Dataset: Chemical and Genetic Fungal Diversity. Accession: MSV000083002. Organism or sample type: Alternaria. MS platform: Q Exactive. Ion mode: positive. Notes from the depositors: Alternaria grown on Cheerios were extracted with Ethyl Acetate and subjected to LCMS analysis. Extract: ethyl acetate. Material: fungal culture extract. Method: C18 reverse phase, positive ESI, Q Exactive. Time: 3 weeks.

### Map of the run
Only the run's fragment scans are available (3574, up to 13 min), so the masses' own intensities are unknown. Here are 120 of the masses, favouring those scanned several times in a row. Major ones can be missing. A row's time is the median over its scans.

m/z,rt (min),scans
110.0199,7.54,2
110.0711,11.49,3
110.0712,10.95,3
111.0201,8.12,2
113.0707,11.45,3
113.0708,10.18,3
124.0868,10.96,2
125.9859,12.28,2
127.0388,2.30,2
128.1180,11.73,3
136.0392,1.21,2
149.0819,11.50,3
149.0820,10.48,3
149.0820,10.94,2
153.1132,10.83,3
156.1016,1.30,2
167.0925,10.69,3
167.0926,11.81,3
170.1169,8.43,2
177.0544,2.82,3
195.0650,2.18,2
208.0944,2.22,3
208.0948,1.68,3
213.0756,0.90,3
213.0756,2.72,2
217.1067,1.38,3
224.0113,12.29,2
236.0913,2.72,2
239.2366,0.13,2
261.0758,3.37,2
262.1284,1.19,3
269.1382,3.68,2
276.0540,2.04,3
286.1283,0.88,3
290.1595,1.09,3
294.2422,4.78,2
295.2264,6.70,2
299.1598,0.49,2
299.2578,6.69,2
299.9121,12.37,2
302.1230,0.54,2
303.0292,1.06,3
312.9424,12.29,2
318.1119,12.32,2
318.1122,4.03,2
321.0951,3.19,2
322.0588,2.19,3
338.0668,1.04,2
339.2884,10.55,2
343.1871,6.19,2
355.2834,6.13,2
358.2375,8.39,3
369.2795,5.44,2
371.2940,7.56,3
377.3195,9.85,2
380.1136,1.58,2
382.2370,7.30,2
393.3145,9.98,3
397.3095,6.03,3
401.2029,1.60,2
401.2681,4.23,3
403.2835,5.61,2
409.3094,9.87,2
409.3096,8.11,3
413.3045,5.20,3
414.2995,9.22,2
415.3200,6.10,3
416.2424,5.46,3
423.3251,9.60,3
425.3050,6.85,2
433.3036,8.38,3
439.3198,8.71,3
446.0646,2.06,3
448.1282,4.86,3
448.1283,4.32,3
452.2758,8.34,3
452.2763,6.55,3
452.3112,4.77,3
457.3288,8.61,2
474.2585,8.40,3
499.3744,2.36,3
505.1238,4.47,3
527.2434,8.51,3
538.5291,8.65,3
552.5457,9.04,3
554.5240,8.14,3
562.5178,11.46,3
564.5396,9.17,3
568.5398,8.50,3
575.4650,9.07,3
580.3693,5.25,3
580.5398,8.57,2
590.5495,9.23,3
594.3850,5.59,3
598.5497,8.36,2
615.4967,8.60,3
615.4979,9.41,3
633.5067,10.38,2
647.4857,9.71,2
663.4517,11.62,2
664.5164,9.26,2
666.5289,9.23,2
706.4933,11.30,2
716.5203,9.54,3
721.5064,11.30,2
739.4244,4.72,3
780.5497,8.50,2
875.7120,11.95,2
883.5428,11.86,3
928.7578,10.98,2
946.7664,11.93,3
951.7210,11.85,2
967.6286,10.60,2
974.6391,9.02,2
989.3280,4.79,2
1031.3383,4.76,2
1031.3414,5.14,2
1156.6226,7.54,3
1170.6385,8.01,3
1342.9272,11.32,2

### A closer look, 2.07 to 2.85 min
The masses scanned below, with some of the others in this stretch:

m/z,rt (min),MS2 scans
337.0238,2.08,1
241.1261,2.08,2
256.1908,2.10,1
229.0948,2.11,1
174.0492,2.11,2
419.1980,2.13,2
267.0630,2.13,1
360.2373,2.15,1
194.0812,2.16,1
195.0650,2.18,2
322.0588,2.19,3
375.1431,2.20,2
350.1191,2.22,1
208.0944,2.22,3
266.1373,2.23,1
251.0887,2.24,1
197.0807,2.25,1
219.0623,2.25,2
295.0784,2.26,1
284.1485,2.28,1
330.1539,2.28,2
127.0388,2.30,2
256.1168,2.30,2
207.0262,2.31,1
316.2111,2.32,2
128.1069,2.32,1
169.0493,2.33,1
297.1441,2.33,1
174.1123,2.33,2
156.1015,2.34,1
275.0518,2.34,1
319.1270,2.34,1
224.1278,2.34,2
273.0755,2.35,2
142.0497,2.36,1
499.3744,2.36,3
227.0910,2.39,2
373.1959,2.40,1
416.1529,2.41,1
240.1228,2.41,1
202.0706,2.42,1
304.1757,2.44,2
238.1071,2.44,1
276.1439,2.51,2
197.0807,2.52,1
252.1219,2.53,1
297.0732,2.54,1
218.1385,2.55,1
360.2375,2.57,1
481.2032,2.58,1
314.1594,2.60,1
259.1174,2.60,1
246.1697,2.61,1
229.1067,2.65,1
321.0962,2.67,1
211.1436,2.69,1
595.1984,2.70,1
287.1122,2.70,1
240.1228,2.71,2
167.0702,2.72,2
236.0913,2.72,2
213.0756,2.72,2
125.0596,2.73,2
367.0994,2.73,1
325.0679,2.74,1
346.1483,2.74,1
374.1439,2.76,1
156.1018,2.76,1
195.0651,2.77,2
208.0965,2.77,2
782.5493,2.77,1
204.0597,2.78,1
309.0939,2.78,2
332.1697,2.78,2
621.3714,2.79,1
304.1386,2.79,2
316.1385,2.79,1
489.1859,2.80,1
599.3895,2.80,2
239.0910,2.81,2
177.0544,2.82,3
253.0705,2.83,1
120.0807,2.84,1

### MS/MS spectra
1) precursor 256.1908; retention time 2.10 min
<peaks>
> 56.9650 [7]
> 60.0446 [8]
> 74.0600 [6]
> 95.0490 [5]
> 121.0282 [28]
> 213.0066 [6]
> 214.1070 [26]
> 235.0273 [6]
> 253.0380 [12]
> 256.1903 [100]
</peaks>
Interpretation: Ion formula probably C14H26NO3+. This scan alone may not settle the call.

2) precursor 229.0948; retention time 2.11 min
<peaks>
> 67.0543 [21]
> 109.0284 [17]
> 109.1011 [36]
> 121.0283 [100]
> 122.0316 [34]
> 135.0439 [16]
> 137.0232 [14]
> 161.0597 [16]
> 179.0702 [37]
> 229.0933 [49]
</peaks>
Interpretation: Ion formula probably C11H14N2NaO2+. Confidence 0.56.
Peak formulas, by exact mass:
- 67.0543: C5H7+
- 109.0284: C6H5O2+
- 109.1011: C8H13+
- 121.0283: C7H5O2+
- 135.0439: C8H7O2+
- 161.0597: C10H9O2+
- 229.0933: C11H14N2NaO2+ (precursor)

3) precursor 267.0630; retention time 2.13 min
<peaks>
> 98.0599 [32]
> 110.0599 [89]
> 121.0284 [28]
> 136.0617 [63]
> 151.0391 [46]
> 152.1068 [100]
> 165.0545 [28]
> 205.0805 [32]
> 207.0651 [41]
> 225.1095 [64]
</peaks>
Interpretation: Small ions: 110.0599 C6H8NO+, 98.0599 C5H8NO+.

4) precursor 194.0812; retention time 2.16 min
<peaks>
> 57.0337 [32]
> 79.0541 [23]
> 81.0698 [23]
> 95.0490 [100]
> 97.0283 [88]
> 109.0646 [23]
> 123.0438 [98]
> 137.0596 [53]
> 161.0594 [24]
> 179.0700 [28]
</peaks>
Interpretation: Composition C10H12NO3+; not identified further. This scan alone may not settle the call. Confidence 0.92.
Peak formulas, by exact mass:
- 57.0337: C3H5O+
- 79.0541: C6H7+
- 81.0698: C6H9+
- 95.0490: C6H7O+
- 97.0283: C5H5O2+
- 109.0646: C7H9O+
- 123.0438: C7H7O2+
- 137.0596: C8H9O2+

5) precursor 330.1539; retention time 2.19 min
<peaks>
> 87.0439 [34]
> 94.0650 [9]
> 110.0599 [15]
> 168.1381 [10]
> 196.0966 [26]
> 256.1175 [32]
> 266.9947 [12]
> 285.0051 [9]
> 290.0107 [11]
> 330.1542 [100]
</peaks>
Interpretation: Composition C15H24NO7+; not identified further. Confidence 0.98.
Peak formulas, by exact mass:
- 87.0439: C4H7O2+
- 94.0650: C6H8N+
- 110.0599: C6H8NO+
- 168.1381: C10H18NO+
- 196.0966: C10H14NO3+
- 256.1175: C12H18NO5+
- 330.1542: C15H24NO7+ (precursor)

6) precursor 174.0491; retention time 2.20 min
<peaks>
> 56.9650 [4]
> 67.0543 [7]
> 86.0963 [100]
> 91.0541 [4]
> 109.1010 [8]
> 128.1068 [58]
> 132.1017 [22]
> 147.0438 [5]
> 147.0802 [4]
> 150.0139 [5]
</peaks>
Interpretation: Unassigned.

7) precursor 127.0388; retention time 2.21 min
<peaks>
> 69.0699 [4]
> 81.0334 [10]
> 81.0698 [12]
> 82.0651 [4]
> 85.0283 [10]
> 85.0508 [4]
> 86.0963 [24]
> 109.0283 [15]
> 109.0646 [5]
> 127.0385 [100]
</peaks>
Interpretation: Neutral losses: H2O to 109.0283, C2H2O to 85.0283, CH2O2 to 81.0334. Small ions: 109.0283 C6H5O2+, 85.0283 C4H5O2+, 81.0334 C5H5O+.

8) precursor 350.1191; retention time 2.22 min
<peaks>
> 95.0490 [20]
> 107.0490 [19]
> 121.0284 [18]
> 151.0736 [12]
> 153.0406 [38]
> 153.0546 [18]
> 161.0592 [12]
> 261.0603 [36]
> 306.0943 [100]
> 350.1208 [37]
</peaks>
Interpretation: Small ions: 153.0546 C8H9O3+, 107.0490 C7H7O+, 95.0490 C6H7O+.

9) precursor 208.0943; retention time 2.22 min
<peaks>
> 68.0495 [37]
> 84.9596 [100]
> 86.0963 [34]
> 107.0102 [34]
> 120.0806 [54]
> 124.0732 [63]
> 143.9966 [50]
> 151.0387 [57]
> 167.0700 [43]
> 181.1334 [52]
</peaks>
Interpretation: Composition C9H15NNaO3+; not identified further. This ion alone may not settle the call.

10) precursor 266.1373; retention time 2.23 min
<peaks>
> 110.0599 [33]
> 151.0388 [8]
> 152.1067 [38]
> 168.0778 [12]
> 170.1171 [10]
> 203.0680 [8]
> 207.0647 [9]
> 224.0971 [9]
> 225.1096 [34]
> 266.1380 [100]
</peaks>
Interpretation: Ion formula probably C14H20NO4+. Confidence 0.76.
Peak formulas, by exact mass:
- 151.0388: C8H7O3+
- 152.1067: C9H14NO+
- 168.0778: C9H12O3+•
- 170.1171: C9H16NO2+
- 207.0647: C11H11O4+
- 266.1380: C14H20NO4+ (precursor)

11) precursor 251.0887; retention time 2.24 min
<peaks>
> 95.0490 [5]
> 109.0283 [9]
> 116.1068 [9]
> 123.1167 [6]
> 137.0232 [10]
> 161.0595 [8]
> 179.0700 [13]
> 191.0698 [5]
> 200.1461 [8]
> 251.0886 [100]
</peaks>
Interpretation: Ion C11H16NaO5+, likely [M+Na]+ of C11H16O5; structure open. This scan alone may not settle the call. Confidence 0.88.
Peak formulas, by exact mass:
- 95.0490: C6H7O+
- 109.0283: C6H5O2+
- 123.1167: C9H15+
- 137.0232: C7H5O3+
- 161.0595: C10H9O2+
- 179.0700: C10H11O3+
- 191.0698: C11H11O3+
- 251.0886: C11H16NaO5+ (precursor)

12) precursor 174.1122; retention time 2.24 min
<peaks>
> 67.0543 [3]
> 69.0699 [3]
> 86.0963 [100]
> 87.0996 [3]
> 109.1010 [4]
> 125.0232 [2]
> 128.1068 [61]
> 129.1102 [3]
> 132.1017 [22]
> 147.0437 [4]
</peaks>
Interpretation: Tentatively N-acetyl-l-leucine, CC(=O)NC(CC(C)C)C(=O)O or a related isomer (C8H15NO3, [M+H]+). Confidence 0.64. Class: Carboxylic acids and derivatives.
Peak formulas, by exact mass:
- 86.0963: C5H12N+
- 128.1068: C7H14NO+
- 132.1017: C6H14NO2+

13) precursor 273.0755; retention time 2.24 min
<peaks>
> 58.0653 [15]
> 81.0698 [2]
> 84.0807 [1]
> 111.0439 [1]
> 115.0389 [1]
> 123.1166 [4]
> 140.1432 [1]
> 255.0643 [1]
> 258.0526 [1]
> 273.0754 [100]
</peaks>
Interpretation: Ion formula probably C15H13O5+.

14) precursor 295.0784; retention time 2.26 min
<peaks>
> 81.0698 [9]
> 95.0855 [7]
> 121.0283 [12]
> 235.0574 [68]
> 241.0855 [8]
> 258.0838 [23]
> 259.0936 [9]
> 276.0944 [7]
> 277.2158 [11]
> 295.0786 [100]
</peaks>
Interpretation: Ion formula probably C12H16NaO7+. Confidence 0.90.
Peak formulas, by exact mass:
- 81.0698: C6H9+
- 95.0855: C7H11+
- 121.0283: C7H5O2+
- 235.0574: C10H12NaO5+
- 295.0786: C12H16NaO7+ (precursor)

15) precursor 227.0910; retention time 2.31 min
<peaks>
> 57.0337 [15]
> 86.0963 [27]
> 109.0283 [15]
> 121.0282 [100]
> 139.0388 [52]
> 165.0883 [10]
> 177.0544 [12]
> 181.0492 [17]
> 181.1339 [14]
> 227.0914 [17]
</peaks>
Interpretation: Neutral losses: C2H6O to 181.0492. Small ions: 139.0388 C7H7O3+, 109.0283 C6H5O2+, 57.0337 C3H5O+.

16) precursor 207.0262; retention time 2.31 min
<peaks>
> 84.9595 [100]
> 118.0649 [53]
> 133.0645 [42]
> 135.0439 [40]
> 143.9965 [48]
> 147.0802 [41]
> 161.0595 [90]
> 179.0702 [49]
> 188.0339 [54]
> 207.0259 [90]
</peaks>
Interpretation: Unknown.

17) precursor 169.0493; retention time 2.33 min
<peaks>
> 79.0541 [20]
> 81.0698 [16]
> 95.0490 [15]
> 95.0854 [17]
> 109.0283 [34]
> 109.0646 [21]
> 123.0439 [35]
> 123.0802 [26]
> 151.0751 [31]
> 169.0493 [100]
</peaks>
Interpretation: Ion C8H9O4+, likely [M+H]+ of C8H8O4; structure open. Confidence 0.80.
Possible structures for C8H8O4 [M+H]+ (probability):
- 9% Norcantharidin, O=C1OC(=O)C2C3CCC(O3)C12
- 4% 5,7,9-trioxatricyclo[6.3.0.02,6]undec-10-en-4-one, O=C1CC2C(O1)OC1OC=CC12
- 87% something else
Peak formulas, by exact mass:
- 79.0541: C6H7+
- 81.0698: C6H9+
- 95.0490: C6H7O+
- 109.0283: C6H5O2+
- 123.0439: C7H7O2+
- 169.0493: C8H9O4+ (precursor)

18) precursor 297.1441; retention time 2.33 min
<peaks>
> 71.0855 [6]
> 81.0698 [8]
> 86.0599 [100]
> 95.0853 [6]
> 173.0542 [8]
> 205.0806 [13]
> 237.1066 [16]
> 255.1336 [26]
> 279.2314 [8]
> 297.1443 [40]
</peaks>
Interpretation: Ion formula probably C14H21N2O5+. Confidence 0.59.
Peak formulas, by exact mass:
- 71.0855: C5H11+
- 81.0698: C6H9+
- 86.0599: C4H8NO+
- 95.0853: C7H11+
- 255.1336: C12H19N2O4+
- 297.1443: C14H21N2O5+ (precursor)

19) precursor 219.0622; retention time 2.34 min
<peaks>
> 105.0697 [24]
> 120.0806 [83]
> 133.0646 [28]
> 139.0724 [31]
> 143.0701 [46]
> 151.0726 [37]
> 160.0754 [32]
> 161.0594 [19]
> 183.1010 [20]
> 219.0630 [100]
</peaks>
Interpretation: Small ions: 143.0701 C7H11O3+, 105.0697 C8H9+.

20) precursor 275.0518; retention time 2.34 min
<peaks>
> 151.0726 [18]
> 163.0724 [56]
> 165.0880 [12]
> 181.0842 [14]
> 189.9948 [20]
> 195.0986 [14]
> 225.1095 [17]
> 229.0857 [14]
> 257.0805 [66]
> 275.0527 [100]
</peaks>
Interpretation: Composition C12H12NaO6+; not identified further. This ion alone may not settle the call.

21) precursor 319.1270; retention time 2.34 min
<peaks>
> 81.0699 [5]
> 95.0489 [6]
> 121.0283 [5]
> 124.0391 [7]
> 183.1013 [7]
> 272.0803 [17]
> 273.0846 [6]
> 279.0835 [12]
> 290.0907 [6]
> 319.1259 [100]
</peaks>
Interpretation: Small ions: 124.0391 C6H6NO2+, 95.0489 C6H7O+, 81.0699 C6H9+.

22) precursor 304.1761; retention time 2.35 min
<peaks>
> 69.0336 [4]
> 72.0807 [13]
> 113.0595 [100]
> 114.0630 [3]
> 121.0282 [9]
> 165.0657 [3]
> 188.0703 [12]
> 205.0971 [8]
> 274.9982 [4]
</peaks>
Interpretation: [M+NH4]+ of C14H22O6, probably C=C(C)C(=O)OCCOCCOCCOC(=O)C(=C)C. Confidence 0.71.
Possible structures for C14H22O6 [M+NH4]+ (probability):
- 71% C=C(C)C(=O)OCCOCCOCCOC(=O)C(=C)C
- 29% something else
Peak formulas, by exact mass:
- 113.0595: C6H9O2+ (*CCOC(=O)C(=C)C)
- 121.0282: C7H5O2+
- 188.0703: C11H10NO2+

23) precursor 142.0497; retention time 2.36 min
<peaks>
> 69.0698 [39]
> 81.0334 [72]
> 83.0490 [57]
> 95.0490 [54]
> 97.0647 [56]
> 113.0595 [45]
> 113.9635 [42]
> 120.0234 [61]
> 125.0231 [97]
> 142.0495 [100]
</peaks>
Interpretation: Composition C6H8NO3+; not identified further.

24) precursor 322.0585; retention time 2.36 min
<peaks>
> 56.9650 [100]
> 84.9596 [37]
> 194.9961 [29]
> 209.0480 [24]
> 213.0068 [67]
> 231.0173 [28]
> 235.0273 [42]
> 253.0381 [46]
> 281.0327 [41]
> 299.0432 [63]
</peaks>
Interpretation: Reads as calcium adduct ion (CaC13H16NO6+). Confidence 0.72.

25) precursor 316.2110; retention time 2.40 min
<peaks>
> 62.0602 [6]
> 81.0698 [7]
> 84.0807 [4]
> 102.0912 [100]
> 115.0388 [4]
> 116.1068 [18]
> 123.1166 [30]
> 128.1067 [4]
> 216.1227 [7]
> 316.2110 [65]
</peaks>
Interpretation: Tentatively COC(=O)CCC(=O)OCCN1C(C)(C)CC(O)CC1(C)C or a related isomer (C16H29NO5, [M+H]+). Confidence 0.52. Class: Fatty Acyls.
Possible structures for C16H29NO5 [M+H]+ (probability):
- 21% COC(=O)CCC(=O)OCCN1C(C)(C)CC(O)CC1(C)C
- 6% C=C(CC(=O)OC)OOCCN1C(C)(C)CC(O)CC1(C)C
- 5% COC(=O)CCC(=O)OCCN1C(C)(C)CCC(O)C1(C)C
- 3% COC(=O)CCC(=O)OC1CC(C)(C)N(CCO)C(C)(C)C1 (in silico)
- 65% something else
Peak formulas, by exact mass:
- 62.0602: C2H8NO+
- 81.0698: C6H9+
- 102.0912: C5H12NO+
- 115.0388: C5H7O3+
- 116.1068: C6H14NO+
- 123.1166: C9H15+
- 216.1227: C10H18NO4+
- 316.2110: C16H30NO5+ (precursor)

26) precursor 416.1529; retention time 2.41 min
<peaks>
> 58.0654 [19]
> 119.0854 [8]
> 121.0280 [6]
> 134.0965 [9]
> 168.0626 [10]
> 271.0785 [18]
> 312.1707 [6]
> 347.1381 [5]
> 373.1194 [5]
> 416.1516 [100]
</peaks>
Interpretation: Small ions: 134.0965 C9H12N+, 119.0854 C9H11+, 58.0654 C3H8N+.

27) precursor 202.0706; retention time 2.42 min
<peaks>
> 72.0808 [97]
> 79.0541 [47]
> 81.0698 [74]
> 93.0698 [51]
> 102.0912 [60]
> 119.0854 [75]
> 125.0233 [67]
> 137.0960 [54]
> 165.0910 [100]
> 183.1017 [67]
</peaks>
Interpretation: Ion formula probably C8H12NO5+. This scan alone may not settle the call. Confidence 0.76.
Peak formulas, by exact mass:
- 79.0541: C6H7+
- 81.0698: C6H9+
- 93.0698: C7H9+
- 125.0233: C6H5O3+

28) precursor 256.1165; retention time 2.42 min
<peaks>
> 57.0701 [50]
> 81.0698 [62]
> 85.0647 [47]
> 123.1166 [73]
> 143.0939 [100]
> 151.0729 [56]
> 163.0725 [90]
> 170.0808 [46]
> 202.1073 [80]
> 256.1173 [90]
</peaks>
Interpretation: Ion formula probably C12H18NO5+. This scan alone may not settle the call. Confidence 0.51.
Peak formulas, by exact mass:
- 57.0701: C4H9+
- 81.0698: C6H9+
- 85.0647: C5H9O+
- 123.1166: C9H15+
- 170.0808: C8H12NO3+
- 202.1073: C9H16NO4+
- 256.1173: C12H18NO5+ (precursor)

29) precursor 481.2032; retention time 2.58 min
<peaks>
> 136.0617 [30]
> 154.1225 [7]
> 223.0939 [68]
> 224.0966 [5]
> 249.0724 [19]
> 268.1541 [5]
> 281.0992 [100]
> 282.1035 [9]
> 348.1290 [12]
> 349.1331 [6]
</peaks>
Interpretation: Formula candidates: C20H29N6O8+, score 0.10. Small ions: 154.1225 C9H16NO+, 136.0617 C5H6N5+. Possible markers: 136.0617 (protonated adenine).

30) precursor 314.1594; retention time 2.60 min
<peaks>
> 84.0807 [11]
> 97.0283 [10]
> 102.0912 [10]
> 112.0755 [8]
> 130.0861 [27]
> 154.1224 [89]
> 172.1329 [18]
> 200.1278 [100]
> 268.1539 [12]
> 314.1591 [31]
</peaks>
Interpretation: Ion C15H24NO6+, likely [M+H]+ of C15H23NO6; structure open. Confidence 0.97. Class: Carboxylic acids and derivatives.
Peak formulas, by exact mass:
- 84.0807: C5H10N+
- 97.0283: C5H5O2+
- 102.0912: C5H12NO+
- 112.0755: C6H10NO+
- 130.0861: C6H12NO2+
- 154.1224: C9H16NO+
- 172.1329: C9H18NO2+
- 200.1278: C10H18NO3+
- 268.1539: C14H22NO4+
- 314.1591: C15H24NO6+ (precursor)

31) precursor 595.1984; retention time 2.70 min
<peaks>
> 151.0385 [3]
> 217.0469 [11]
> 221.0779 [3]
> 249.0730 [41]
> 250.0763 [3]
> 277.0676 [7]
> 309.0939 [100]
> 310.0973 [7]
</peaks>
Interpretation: Composition C26H36NaO14+; not identified further. Confidence 0.99.
Peak formulas, by exact mass:
- 217.0469: C10H10NaO4+
- 249.0730: C11H14NaO5+
- 277.0676: C12H14NaO6+
- 309.0939: C13H18NaO7+

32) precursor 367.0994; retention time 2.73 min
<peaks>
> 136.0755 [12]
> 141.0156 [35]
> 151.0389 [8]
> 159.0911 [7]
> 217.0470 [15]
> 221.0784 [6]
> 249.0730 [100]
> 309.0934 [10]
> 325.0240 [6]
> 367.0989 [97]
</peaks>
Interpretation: Ion C15H20NaO9+, likely [M+Na]+ of C15H20O9; structure open. Confidence 0.99.
Peak formulas, by exact mass:
- 141.0156: C4H6NaO4+
- 151.0389: C8H7O3+
- 217.0470: C10H10NaO4+
- 221.0784: C10H14NaO4+
- 249.0730: C11H14NaO5+
- 309.0934: C13H18NaO7+
- 367.0989: C15H20NaO9+ (precursor)

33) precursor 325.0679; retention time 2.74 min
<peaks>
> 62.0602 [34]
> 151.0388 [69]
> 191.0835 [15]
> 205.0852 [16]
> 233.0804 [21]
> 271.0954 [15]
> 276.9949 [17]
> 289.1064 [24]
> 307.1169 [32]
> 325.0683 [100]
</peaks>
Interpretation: Ion C13H18KO7+, likely [M+K]+ of C13H18O7; structure open. This ion alone may not settle the call. Confidence 0.71.
Peak formulas, by exact mass:
- 151.0388: C8H7O3+
- 191.0835: C10H16KO+
- 205.0852: C12H13O3+
- 233.0804: C13H13O4+
- 325.0683: C13H18KO7+ (precursor)

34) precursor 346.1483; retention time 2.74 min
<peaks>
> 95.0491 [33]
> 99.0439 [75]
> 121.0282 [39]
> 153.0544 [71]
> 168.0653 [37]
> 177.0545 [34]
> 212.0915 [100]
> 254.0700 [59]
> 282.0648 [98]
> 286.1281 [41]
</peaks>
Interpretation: Ion formula probably C15H24NO8+. Confidence 0.57.
Possible structures (probability):
- 21% CC(NC(=O)C1OC2OC(C)(C)OC2C2OC(C)(C)OC12)C(=O)O as [M+H]+
- 4% COc1ccc(C(=O)OC2C(O)C(CO)OC(OC)C2O)cc1 as [M+NH4]+
- 75% something else
Peak formulas, by exact mass:
- 95.0491: C6H7O+
- 99.0439: C5H7O2+
- 121.0282: C7H5O2+
- 153.0544: C8H9O3+
- 168.0653: C8H10NO3+
- 177.0545: C10H9O3+
- 212.0915: C10H14NO4+
- 286.1281: C13H20NO6+

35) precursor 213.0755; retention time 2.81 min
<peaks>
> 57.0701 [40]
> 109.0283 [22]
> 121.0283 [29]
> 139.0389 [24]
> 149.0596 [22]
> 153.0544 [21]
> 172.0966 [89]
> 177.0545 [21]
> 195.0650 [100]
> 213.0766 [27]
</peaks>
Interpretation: Neutral losses: H2O to 195.0650, 2 H2O to 177.0545, C2H4O2 to 153.0544, CH2O2 + H2O to 149.0596. Small ions: 153.0544 C8H9O3+, 139.0389 C7H7O3+, 109.0283 C6H5O2+, 57.0701 C4H9+.

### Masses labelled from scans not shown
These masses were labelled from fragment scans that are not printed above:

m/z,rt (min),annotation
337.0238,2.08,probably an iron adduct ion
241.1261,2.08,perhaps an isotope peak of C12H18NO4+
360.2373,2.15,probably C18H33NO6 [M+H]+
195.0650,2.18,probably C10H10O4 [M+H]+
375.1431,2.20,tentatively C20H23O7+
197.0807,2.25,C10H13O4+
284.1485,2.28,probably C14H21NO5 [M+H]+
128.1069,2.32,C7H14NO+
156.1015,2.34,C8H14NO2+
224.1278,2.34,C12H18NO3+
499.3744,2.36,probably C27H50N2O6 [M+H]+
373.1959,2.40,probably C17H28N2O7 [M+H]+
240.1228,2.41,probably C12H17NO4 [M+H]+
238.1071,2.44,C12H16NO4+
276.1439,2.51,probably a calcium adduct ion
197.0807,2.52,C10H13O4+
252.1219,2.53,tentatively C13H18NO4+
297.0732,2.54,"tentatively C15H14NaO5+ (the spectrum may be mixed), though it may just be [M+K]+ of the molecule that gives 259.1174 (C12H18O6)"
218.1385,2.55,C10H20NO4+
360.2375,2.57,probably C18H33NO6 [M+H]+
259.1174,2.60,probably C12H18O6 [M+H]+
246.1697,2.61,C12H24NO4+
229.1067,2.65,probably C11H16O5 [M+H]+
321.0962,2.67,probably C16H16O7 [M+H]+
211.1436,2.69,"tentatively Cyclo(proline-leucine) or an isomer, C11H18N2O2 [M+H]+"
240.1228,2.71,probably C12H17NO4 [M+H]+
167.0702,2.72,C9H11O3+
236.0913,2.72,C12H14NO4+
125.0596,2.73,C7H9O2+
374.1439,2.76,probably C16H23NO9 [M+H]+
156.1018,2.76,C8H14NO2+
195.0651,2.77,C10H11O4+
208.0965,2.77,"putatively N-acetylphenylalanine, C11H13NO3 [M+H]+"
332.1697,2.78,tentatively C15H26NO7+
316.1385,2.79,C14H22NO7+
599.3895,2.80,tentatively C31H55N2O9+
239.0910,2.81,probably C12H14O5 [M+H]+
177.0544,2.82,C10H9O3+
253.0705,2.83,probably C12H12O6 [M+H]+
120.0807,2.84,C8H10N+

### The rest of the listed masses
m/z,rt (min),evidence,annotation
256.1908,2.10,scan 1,tentatively C14H26NO3+
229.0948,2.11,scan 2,tentatively C11H14N2NaO2+
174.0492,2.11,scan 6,unknown
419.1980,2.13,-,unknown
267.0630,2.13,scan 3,unknown
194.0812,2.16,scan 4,probably C10H12NO3+
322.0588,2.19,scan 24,probably a calcium adduct ion
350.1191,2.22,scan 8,unknown
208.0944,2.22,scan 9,probably C9H15NNaO3+
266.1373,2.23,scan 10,tentatively C14H20NO4+
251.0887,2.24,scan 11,probably C11H16O5 [M+Na]+
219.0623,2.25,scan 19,unknown
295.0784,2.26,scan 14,tentatively C12H16NaO7+
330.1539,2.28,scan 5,C15H24NO7+
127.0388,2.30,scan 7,unknown
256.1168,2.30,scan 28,tentatively C12H18NO5+
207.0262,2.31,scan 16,unknown
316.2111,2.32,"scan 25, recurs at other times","tentatively COC(=O)CCC(=O)OCCN1C(C)(C)CC(O)CC1(C)C or an isomer, C16H29NO5 [M+H]+, usually a lab contaminant (perhaps background, or a peak's tail)"
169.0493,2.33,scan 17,probably C8H8O4 [M+H]+
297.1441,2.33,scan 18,tentatively C14H21N2O5+
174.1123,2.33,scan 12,"tentatively N-acetyl-l-leucine or an isomer, C8H15NO3 [M+H]+"
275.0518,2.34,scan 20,probably C12H12NaO6+
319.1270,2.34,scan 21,unknown
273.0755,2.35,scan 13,tentatively C15H13O5+
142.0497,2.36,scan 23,probably C6H8NO3+
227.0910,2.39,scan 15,unknown
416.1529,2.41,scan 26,unknown
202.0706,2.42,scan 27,tentatively C8H12NO5+
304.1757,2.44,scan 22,"likely C=C(C)C(=O)OCCOCCOCCOC(=O)C(=C)C, C14H22O6 [M+NH4]+, usually a lab contaminant"
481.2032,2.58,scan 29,unknown
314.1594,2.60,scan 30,probably C15H23NO6 [M+H]+
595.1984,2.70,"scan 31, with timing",probably [2M+Na]+ of the molecule that gives 325.0679 (C13H18O7)
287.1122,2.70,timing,probably [M+H]+ of the molecule that gives 325.0679 (C13H18O7)
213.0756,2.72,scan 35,unknown
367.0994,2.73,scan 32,probably C15H20O9 [M+Na]+
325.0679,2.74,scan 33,probably C13H18O7 [M+K]+
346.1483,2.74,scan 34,tentatively C15H24NO8+
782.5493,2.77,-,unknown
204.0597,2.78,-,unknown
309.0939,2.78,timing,probably [M+Na]+ of the molecule that gives 325.0679 (C13H18O7)
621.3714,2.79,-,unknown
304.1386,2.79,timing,probably [M+NH4]+ of the molecule that gives 325.0679 (C13H18O7)
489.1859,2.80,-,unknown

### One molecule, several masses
- At 2.74 min, 5 masses probably come from one molecule, C13H18O7: 325.0679 [M+K]+, 287.1122 [M+H]+, 309.0939 [M+Na]+, 304.1386 [M+NH4]+ and 595.1984 [2M+Na]+.